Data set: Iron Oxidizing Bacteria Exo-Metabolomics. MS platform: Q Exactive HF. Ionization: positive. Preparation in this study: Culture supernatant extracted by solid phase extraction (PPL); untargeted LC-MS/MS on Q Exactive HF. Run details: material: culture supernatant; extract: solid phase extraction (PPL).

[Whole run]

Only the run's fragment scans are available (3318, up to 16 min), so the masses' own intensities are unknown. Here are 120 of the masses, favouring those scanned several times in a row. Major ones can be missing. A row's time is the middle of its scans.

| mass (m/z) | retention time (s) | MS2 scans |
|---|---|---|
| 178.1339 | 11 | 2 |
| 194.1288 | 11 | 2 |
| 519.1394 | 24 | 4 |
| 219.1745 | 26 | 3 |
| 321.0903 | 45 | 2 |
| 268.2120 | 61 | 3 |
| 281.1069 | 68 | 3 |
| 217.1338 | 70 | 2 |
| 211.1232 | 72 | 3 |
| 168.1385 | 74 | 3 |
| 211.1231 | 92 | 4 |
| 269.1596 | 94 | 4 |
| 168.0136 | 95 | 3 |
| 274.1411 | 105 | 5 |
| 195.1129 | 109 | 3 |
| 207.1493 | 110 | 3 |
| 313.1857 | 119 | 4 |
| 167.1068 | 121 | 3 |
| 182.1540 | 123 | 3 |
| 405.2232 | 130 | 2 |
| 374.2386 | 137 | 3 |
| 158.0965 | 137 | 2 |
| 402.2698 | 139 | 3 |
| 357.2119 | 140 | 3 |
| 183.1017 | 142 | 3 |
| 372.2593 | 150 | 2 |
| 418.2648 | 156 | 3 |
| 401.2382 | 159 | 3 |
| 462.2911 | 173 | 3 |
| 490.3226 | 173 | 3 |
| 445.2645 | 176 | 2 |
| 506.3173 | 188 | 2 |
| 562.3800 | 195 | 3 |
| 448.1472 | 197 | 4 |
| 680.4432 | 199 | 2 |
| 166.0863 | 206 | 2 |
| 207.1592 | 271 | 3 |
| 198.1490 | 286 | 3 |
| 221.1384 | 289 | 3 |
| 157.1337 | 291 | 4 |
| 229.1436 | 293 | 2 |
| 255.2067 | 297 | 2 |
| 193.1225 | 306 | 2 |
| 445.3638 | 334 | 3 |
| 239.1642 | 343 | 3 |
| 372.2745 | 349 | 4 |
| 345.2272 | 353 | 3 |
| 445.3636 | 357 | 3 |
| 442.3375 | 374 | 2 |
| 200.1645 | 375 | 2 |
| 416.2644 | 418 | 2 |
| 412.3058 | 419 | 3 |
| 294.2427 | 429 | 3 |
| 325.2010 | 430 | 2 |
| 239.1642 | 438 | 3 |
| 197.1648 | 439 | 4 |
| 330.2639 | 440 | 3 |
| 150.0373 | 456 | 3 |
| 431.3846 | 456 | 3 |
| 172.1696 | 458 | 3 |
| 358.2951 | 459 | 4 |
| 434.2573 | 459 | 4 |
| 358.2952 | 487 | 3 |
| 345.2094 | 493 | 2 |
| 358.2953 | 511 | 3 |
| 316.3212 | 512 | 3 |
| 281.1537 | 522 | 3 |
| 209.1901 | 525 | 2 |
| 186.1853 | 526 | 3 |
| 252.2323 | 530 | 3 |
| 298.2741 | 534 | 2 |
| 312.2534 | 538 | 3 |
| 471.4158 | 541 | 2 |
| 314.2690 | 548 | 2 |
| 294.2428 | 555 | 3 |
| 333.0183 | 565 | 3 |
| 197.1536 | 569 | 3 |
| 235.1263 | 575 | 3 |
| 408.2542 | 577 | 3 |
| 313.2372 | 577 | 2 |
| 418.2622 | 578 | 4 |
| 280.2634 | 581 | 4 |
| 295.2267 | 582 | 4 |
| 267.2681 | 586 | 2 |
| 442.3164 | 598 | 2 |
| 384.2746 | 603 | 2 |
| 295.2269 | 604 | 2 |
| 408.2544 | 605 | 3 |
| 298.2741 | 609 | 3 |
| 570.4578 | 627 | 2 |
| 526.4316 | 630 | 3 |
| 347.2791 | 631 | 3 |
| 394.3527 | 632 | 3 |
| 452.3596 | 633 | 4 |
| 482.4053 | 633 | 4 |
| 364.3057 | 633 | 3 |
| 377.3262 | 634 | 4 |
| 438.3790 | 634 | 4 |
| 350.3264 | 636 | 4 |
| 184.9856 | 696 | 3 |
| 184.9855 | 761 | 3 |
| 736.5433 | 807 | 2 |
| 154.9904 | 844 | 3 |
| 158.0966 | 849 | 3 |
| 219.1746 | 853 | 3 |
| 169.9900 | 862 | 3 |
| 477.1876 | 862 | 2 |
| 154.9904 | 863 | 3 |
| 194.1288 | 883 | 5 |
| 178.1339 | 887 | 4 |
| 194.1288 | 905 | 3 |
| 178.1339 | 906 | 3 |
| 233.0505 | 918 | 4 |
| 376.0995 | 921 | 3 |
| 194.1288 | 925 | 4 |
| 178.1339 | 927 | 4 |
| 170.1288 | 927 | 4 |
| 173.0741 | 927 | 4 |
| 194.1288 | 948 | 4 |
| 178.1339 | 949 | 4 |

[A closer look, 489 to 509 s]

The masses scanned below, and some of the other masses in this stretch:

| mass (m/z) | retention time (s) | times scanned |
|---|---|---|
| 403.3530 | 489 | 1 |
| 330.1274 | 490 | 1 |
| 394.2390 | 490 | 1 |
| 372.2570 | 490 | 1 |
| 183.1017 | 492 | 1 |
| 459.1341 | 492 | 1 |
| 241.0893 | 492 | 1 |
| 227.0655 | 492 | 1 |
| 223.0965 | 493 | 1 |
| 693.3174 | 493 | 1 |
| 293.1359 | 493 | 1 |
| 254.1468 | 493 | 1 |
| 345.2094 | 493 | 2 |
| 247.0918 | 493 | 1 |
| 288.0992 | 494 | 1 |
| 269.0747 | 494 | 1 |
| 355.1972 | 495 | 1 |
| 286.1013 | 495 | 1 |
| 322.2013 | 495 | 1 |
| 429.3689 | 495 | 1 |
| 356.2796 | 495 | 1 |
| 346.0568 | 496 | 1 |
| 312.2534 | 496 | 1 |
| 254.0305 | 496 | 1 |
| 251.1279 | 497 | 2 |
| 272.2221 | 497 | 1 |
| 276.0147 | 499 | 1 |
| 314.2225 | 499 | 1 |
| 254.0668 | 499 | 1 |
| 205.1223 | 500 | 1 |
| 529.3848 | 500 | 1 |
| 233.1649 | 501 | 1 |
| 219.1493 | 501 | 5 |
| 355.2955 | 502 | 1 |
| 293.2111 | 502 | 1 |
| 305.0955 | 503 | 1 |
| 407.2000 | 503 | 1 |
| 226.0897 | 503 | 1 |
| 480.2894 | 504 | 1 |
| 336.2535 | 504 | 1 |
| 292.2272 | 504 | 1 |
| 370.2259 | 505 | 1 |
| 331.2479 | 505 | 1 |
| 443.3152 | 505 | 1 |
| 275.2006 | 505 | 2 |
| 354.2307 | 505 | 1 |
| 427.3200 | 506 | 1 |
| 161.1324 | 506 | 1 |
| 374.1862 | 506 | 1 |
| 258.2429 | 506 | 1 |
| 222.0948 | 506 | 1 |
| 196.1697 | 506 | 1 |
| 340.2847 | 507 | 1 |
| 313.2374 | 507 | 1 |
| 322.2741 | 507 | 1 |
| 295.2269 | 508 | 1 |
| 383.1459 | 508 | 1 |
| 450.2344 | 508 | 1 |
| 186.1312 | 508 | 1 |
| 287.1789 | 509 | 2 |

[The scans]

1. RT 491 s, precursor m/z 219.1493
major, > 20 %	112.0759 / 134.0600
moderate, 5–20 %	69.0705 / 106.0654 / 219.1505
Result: C13H19N2O+; most likely C13H18N2O as [M+H]+. No structure assigned.
Assigned peaks:
  69.0705 C5H9+
  106.0654 C7H8N+
  112.0759 C6H10NO+
  134.0600 C8H8NO+
  219.1505 precursor
Chance of each structure for C13H18N2O [M+H]+:
  N-methyl-N-phenylpiperidine-1-carboxamide, CN(C(=O)N1CCCCC1)c1ccccc1, p=0.16
  none of these, p=0.84

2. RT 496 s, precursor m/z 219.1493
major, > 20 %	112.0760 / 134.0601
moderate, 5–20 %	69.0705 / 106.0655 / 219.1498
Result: C13H19N2O+; most likely C13H18N2O as [M+H]+. No structure assigned.
Assigned peaks:
  69.0705 C5H9+
  106.0655 C7H8N+
  112.0760 C6H10NO+
  134.0601 C8H8NO+
  219.1498 precursor
Chance of each structure for C13H18N2O [M+H]+:
  N-methyl-N-phenylpiperidine-1-carboxamide, CN(C(=O)N1CCCCC1)c1ccccc1, p=0.16
  none of these, p=0.84

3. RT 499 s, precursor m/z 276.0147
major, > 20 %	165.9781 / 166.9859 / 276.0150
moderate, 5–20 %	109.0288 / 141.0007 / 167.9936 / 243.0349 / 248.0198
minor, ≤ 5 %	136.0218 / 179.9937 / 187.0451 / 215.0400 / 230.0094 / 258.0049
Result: C13H10NO2S2+; most likely C13H9NO2S2 as [M+H]+. No structure assigned. Class: Benzothiazoles.
Assigned peaks:
  109.0288 C6H5O2+
  136.0218 C7H6NS+
  141.0007 C6H5O2S+
  165.9781 C7H4NS2+
  166.9859 C7H5NS2+•
  167.9936 C7H6NS2+
  179.9937 C8H6NS2+
  215.0400 C12H9NOS+•
  230.0094 C12H8NS2+
  243.0349 C13H9NO2S+•
  248.0198 C12H10NOS2+
  258.0049 C13H8NOS2+
  276.0150 precursor

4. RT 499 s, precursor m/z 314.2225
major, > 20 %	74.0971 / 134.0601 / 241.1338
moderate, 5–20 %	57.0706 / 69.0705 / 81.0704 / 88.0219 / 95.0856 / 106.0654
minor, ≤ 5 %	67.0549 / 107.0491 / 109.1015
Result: Tentative formulas, best first: C19H28N3O+ 0.51. The first would be C19H27N3O as [M+H]+. Under C19H28N3O+: peaks explained: 241.1338 C15H17N2O+, 134.0601 C8H8NO+, 109.1015 C8H13+, 107.0491 C7H7O+, 106.0654 C7H8N+, 95.0856 C7H11+, 81.0704 C6H9+, 74.0971 C4H12N+, 69.0705 C5H9+, 67.0549 C5H7+, 57.0706 C4H9+.

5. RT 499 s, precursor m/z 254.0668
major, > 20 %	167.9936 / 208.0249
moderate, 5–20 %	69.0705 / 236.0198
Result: C12H16NOS2+; most likely C12H15NOS2 as [M+H]+. No structure assigned.
Assigned peaks:
  69.0705 C5H9+
  167.9936 C7H6NS2+
  208.0249 C10H10NS2+
Chance of each structure for C12H15NOS2 [M+H]+:
  4-(1,3-benzothiazol-2-ylsulfanyl)-2-methylbutan-2-ol, CC(C)(O)CCSc1nc2ccccc2s1, p=0.14
  none of these, p=0.86

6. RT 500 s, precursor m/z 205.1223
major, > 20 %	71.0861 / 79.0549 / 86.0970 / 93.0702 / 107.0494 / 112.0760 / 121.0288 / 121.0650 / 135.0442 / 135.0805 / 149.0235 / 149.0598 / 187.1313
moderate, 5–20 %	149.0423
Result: Losses from the precursor: C4H8 to 149.0598. Fragments with one fitting formula: 135.0805 C9H11O+, 121.0650 C8H9O+, 107.0494 C7H7O+, 93.0702 C7H9+, 86.0970 C5H12N+, 79.0549 C6H7+, 71.0861 C5H11+. Often a marker: 86.0970 (leucine or isoleucine immonium); isomers are possible.

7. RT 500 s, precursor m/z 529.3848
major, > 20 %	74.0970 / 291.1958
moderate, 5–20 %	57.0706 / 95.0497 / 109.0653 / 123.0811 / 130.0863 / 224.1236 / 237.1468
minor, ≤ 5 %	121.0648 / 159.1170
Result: Fragments with one fitting formula: 130.0863 C6H12NO2+, 123.0811 C8H11O+, 109.0653 C7H9O+, 95.0497 C6H7O+, 74.0970 C4H12N+.

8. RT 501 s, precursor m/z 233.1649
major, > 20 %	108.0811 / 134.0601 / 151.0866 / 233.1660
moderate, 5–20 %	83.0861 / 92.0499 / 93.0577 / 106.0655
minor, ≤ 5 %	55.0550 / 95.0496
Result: C14H21N2O+; most likely C14H20N2O as [M+H]+. No structure assigned.
Assigned peaks:
  55.0550 C4H7+
  83.0861 C6H11+
  92.0499 C6H6N+
  95.0496 C6H7O+
  106.0655 C7H8N+
  108.0811 C7H10N+
  134.0601 C8H8NO+
  151.0866 C8H11N2O+
  233.1660 precursor

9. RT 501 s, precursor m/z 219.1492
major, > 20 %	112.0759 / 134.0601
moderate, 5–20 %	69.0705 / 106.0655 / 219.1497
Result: C13H19N2O+; most likely C13H18N2O as [M+H]+. No structure assigned.
Assigned peaks:
  69.0705 C5H9+
  106.0655 C7H8N+
  112.0759 C6H10NO+
  134.0601 C8H8NO+
  219.1497 precursor
Chance of each structure for C13H18N2O [M+H]+:
  N-methyl-N-phenylpiperidine-1-carboxamide, CN(C(=O)N1CCCCC1)c1ccccc1, p=0.16
  none of these, p=0.84

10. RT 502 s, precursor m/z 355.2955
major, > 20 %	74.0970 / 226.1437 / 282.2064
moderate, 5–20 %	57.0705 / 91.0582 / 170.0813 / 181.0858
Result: C20H39N2O3+; most likely C20H38N2O3 as [M+H]+. No structure assigned.
Assigned peaks:
  57.0705 C4H9+
  74.0970 C4H12N+
  170.0813 C8H12NO3+
  181.0858 C10H13O3+
  226.1437 C12H20NO3+
  282.2064 C16H28NO3+

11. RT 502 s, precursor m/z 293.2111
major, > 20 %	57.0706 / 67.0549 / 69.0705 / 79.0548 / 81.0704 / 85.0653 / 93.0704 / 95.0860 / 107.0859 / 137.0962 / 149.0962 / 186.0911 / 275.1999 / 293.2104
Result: Ion formula C18H29O3+; adduct and structure open.
Assigned peaks:
  57.0706 C4H9+
  67.0549 C5H7+
  69.0705 C5H9+
  79.0548 C6H7+
  81.0704 C6H9+
  85.0653 C5H9O+
  93.0704 C7H9+
  95.0860 C7H11+
  107.0859 C8H11+
  137.0962 C9H13O+
  149.0962 C10H13O+
  293.2104 precursor

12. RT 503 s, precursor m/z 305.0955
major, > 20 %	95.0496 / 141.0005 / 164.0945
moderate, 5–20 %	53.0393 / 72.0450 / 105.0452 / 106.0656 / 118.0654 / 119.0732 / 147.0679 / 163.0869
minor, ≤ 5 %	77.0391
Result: C15H17N2O3S+; most likely C15H16N2O3S as [M+H]+. No structure assigned.
Assigned peaks:
  53.0393 C4H5+
  72.0450 C3H6NO+
  77.0391 C6H5+
  95.0496 C6H7O+
  105.0452 C6H5N2+
  106.0656 C7H8N+
  118.0654 C8H8N+
  119.0732 C8H9N+•
  141.0005 C6H5O2S+
  147.0679 C9H9NO+•
  163.0869 C9H11N2O+
  164.0945 C9H12N2O+•

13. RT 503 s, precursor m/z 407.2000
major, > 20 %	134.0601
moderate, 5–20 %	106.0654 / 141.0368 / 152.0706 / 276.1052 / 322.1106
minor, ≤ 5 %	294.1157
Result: Ion formula probably C21H31N2O4S+.
Assigned peaks:
  106.0654 C7H8N+
  134.0601 C8H8NO+
  141.0368 C7H9OS+
  152.0706 C8H10NO2+
  276.1052 C15H18NO2S+

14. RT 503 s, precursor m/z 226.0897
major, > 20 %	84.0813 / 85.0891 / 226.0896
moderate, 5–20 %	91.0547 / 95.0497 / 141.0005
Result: [M+H]+ of C11H15NO2S; best candidate, uncertain: 1-(benzenesulfonyl)piperidine, O=S(=O)(c1ccccc1)N1CCCCC1.
Assigned peaks:
  84.0813 C5H10N+
  91.0547 C7H7+
  95.0497 C6H7O+
  141.0005 C6H5O2S+
  226.0896 precursor
Chance of each structure for C11H15NO2S [M+H]+:
  1-(benzenesulfonyl)piperidine, O=S(=O)(c1ccccc1)N1CCCCC1, p=0.57
  none of these, p=0.43

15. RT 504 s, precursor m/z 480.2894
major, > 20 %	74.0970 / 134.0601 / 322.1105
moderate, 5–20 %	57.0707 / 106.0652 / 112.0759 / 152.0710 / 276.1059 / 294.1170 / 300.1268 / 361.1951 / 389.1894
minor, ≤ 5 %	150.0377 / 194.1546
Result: Fragments with one fitting formula: 152.0710 C8H10NO2+, 134.0601 C8H8NO+, 112.0759 C6H10NO+, 106.0652 C7H8N+, 74.0970 C4H12N+.

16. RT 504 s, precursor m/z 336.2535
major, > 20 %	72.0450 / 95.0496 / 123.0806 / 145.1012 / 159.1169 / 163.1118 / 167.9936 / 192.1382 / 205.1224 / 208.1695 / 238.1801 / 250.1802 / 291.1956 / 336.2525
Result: Ion formula C20H34NO3+; adduct and structure open.
Assigned peaks:
  72.0450 C3H6NO+
  95.0496 C6H7O+
  123.0806 C8H11O+
  145.1012 C11H13+
  159.1169 C12H15+
  163.1118 C11H15O+
  192.1382 C12H18NO+
  205.1224 C13H17O2+
  208.1695 C13H22NO+
  238.1801 C14H24NO2+
  250.1802 C15H24NO2+
  291.1956 C18H27O3+
  336.2525 precursor

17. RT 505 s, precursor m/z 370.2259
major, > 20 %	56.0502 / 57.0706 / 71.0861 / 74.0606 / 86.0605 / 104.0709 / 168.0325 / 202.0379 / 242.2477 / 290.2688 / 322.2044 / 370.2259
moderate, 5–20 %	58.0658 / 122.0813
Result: C16H36NO6S+; most likely C16H35NO6S as [M+H]+. No structure assigned.
Assigned peaks:
  56.0502 C3H6N+
  57.0706 C4H9+
  58.0658 C3H8N+
  71.0861 C5H11+
  74.0606 C3H8NO+
  86.0605 C4H8NO+
  104.0709 C4H10NO2+
  122.0813 C4H12NO3+
  168.0325 C4H10NO4S+
  202.0379 C4H12NO6S+
  242.2477 C15H32NO+
  370.2259 precursor
Chance of each structure for C16H35NO6S [M+H]+:
  CCCCCCCCCCCC[N+]([O-])(CCO)CCOS(=O)(=O)O (in silico), p=0.22
  none of these, p=0.78

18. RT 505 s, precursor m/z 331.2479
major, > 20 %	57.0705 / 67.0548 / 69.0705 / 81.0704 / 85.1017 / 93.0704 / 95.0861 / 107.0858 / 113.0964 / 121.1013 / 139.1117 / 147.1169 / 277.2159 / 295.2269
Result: C18H35O5+; most likely C18H34O5 as [M+H]+. No structure assigned.
Assigned peaks:
  57.0705 C4H9+
  67.0548 C5H7+
  69.0705 C5H9+
  81.0704 C6H9+
  85.1017 C6H13+
  93.0704 C7H9+
  95.0861 C7H11+
  107.0858 C8H11+
  113.0964 C7H13O+
  121.1013 C9H13+
  139.1117 C9H15O+
  147.1169 C11H15+
  295.2269 C18H31O3+

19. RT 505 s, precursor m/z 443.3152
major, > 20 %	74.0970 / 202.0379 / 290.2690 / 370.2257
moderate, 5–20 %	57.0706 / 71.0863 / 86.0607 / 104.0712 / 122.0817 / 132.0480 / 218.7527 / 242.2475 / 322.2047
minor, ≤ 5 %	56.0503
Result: Fragments with one fitting formula: 122.0817 C4H12NO3+, 104.0712 C4H10NO2+, 86.0607 C4H8NO+, 74.0970 C4H12N+.

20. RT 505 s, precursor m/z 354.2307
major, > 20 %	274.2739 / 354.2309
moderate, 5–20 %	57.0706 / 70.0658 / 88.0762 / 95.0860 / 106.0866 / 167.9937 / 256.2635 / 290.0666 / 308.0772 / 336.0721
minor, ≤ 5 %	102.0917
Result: C16H36NO5S+; most likely C16H35NO5S as [M+H]+. No structure assigned.

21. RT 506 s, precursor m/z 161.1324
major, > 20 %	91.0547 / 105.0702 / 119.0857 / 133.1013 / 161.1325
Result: Ion formula C12H17+; adduct and structure open.
Assigned peaks:
  91.0547 C7H7+
  105.0702 C8H9+
  119.0857 C9H11+
  133.1013 C10H13+
  161.1325 precursor

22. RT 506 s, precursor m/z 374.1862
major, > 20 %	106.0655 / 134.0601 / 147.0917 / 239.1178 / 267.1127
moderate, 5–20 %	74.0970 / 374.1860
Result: C23H24N3O2+; most likely C23H23N3O2 as [M+H]+. No structure assigned.
Assigned peaks:
  74.0970 C4H12N+
  106.0655 C7H8N+
  134.0601 C8H8NO+
  147.0917 C9H11N2+
  239.1178 C15H15N2O+
  267.1127 C16H15N2O2+
  374.1860 precursor

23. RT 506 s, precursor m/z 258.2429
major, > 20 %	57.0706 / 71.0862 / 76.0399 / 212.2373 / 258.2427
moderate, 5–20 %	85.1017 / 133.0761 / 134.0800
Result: C15H32NO2+; most likely C15H31NO2 as [M+H]+. No structure assigned. Class: Carboxylic acids and derivatives.
Assigned peaks:
  57.0706 C4H9+
  71.0862 C5H11+
  76.0399 C2H6NO2+
  85.1017 C6H13+
  212.2373 C14H30N+
  258.2427 precursor

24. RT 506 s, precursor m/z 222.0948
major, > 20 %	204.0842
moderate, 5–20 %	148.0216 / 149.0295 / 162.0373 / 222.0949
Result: C12H16NOS+; most likely C12H15NOS as [M+H]+. No structure assigned.
Assigned peaks:
  148.0216 C8H6NS+
  149.0295 C8H7NS+•
  162.0373 C9H8NS+
  204.0842 C12H14NS+
  222.0949 precursor

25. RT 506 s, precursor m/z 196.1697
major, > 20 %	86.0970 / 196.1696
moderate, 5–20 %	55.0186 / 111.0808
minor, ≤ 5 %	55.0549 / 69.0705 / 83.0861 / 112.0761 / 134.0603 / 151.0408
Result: C12H22NO+; most likely C12H21NO as [M+H]+. No structure assigned.
Assigned peaks:
  55.0186 C3H3O+
  55.0549 C4H7+
  69.0705 C5H9+
  83.0861 C6H11+
  86.0970 C5H12N+
  111.0808 C7H11O+
  112.0761 C6H10NO+
  196.1696 precursor
Chance of each structure for C12H21NO [M+H]+:
  1-piperidin-1-ylhept-2-en-1-one, CCCCC=CC(=O)N1CCCCC1, p=0.49
  none of these, p=0.51

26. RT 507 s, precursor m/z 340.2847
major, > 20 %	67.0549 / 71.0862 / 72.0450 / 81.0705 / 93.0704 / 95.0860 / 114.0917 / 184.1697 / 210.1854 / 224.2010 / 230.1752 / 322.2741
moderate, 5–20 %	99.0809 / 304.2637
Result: Ion formula C20H38NO3+; adduct and structure open.
Assigned peaks:
  67.0549 C5H7+
  71.0862 C5H11+
  72.0450 C3H6NO+
  81.0705 C6H9+
  93.0704 C7H9+
  95.0860 C7H11+
  99.0809 C6H11O+
  114.0917 C6H12NO+
  184.1697 C11H22NO+
  210.1854 C13H24NO+
  224.2010 C14H26NO+
  230.1752 C12H24NO3+
  304.2637 C20H34NO+
  322.2741 C20H36NO2+

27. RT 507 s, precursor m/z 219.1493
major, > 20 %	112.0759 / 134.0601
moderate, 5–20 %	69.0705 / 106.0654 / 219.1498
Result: C13H19N2O+; most likely C13H18N2O as [M+H]+. No structure assigned.
Assigned peaks:
  69.0705 C5H9+
  106.0654 C7H8N+
  112.0759 C6H10NO+
  134.0601 C8H8NO+
  219.1498 precursor
Chance of each structure for C13H18N2O [M+H]+:
  N-methyl-N-phenylpiperidine-1-carboxamide, CN(C(=O)N1CCCCC1)c1ccccc1, p=0.16
  none of these, p=0.84

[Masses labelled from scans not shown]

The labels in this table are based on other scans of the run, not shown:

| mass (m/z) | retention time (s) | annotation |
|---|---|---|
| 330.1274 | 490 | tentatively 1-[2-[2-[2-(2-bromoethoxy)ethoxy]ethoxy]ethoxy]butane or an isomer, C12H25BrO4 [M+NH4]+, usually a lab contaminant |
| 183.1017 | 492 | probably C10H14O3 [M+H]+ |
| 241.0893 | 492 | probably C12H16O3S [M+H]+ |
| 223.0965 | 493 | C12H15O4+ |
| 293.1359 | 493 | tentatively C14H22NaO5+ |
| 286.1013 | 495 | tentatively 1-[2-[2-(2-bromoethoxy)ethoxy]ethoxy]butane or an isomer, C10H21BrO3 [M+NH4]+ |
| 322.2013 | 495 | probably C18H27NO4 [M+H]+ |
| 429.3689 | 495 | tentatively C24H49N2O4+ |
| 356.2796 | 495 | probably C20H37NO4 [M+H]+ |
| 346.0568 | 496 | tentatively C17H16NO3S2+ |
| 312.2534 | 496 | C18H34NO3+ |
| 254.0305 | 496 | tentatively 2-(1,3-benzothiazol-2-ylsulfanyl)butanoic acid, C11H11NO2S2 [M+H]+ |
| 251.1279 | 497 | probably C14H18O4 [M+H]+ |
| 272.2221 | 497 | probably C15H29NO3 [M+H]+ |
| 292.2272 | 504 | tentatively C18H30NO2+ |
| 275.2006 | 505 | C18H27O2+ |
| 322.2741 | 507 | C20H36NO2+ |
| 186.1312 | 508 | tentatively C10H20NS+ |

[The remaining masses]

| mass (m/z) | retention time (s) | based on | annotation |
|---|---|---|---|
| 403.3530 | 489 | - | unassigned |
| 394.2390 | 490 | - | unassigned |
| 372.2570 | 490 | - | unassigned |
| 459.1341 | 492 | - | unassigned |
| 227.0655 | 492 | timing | probably [M+2Na-H]+ of the molecule that gives 183.1017 (C10H14O3) |
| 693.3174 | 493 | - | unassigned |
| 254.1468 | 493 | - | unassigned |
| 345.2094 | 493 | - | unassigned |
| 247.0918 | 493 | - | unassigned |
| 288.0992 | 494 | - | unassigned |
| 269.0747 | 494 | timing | probably [M+H]+ of the molecule that gives 286.1013 (tentatively 1-[2-[2-(2-bromoethoxy)ethoxy]ethoxy]butane or an isomer) |
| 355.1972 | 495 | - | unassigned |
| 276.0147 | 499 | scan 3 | probably C13H9NO2S2 [M+H]+ |
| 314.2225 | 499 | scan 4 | unassigned |
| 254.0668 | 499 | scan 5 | probably C12H15NOS2 [M+H]+ |
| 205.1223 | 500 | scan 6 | unassigned |
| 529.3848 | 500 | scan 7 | unassigned |
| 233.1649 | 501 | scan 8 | probably C14H20N2O [M+H]+ |
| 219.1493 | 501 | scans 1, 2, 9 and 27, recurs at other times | probably C13H18N2O [M+H]+ (perhaps background, or a peak's tail) |
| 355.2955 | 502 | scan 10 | probably C20H38N2O3 [M+H]+ |
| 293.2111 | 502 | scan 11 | C18H29O3+ |
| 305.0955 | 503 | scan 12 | probably C15H16N2O3S [M+H]+ |
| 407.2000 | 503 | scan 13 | tentatively C21H31N2O4S+ |
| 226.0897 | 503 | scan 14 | tentatively 1-(benzenesulfonyl)piperidine, C11H15NO2S [M+H]+ |
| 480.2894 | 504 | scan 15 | unassigned |
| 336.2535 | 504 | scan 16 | C20H34NO3+ |
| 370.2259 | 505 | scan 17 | probably C16H35NO6S [M+H]+ |
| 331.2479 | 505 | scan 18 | probably C18H34O5 [M+H]+ |
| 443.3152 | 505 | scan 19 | unassigned |
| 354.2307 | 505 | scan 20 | probably C16H35NO5S [M+H]+ |
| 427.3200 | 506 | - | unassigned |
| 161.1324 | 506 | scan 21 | C12H17+ |
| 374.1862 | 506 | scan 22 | probably C23H23N3O2 [M+H]+ |
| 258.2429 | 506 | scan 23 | probably C15H31NO2 [M+H]+ |
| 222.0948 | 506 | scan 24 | probably C12H15NOS [M+H]+ |
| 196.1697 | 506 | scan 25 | probably C12H21NO [M+H]+ |
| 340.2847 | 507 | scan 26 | C20H38NO3+ |
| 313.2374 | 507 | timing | probably [M+H-H2O]+ of the molecule that gives 331.2479 (C18H34O5) |
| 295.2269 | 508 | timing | probably [M+H-2H2O]+ of the molecule that gives 331.2479 (C18H34O5) |
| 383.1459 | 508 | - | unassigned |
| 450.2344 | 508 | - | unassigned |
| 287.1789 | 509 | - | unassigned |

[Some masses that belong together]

- At 492 s, 2 masses probably come from one molecule, C10H14O3: 183.1017 [M+H]+ and 227.0655 [M+2Na-H]+.
- At 495 s, 2 masses probably come from one molecule, tentatively 1-[2-[2-(2-bromoethoxy)ethoxy]ethoxy]butane or an isomer (C10H21BrO3): 286.1013 [M+NH4]+ and 269.0747 [M+H]+.
- At 505 s, 3 masses probably come from one molecule, C18H34O5: 331.2479 [M+H]+, 313.2374 [M+H-H2O]+ and 295.2269 [M+H-2H2O]+.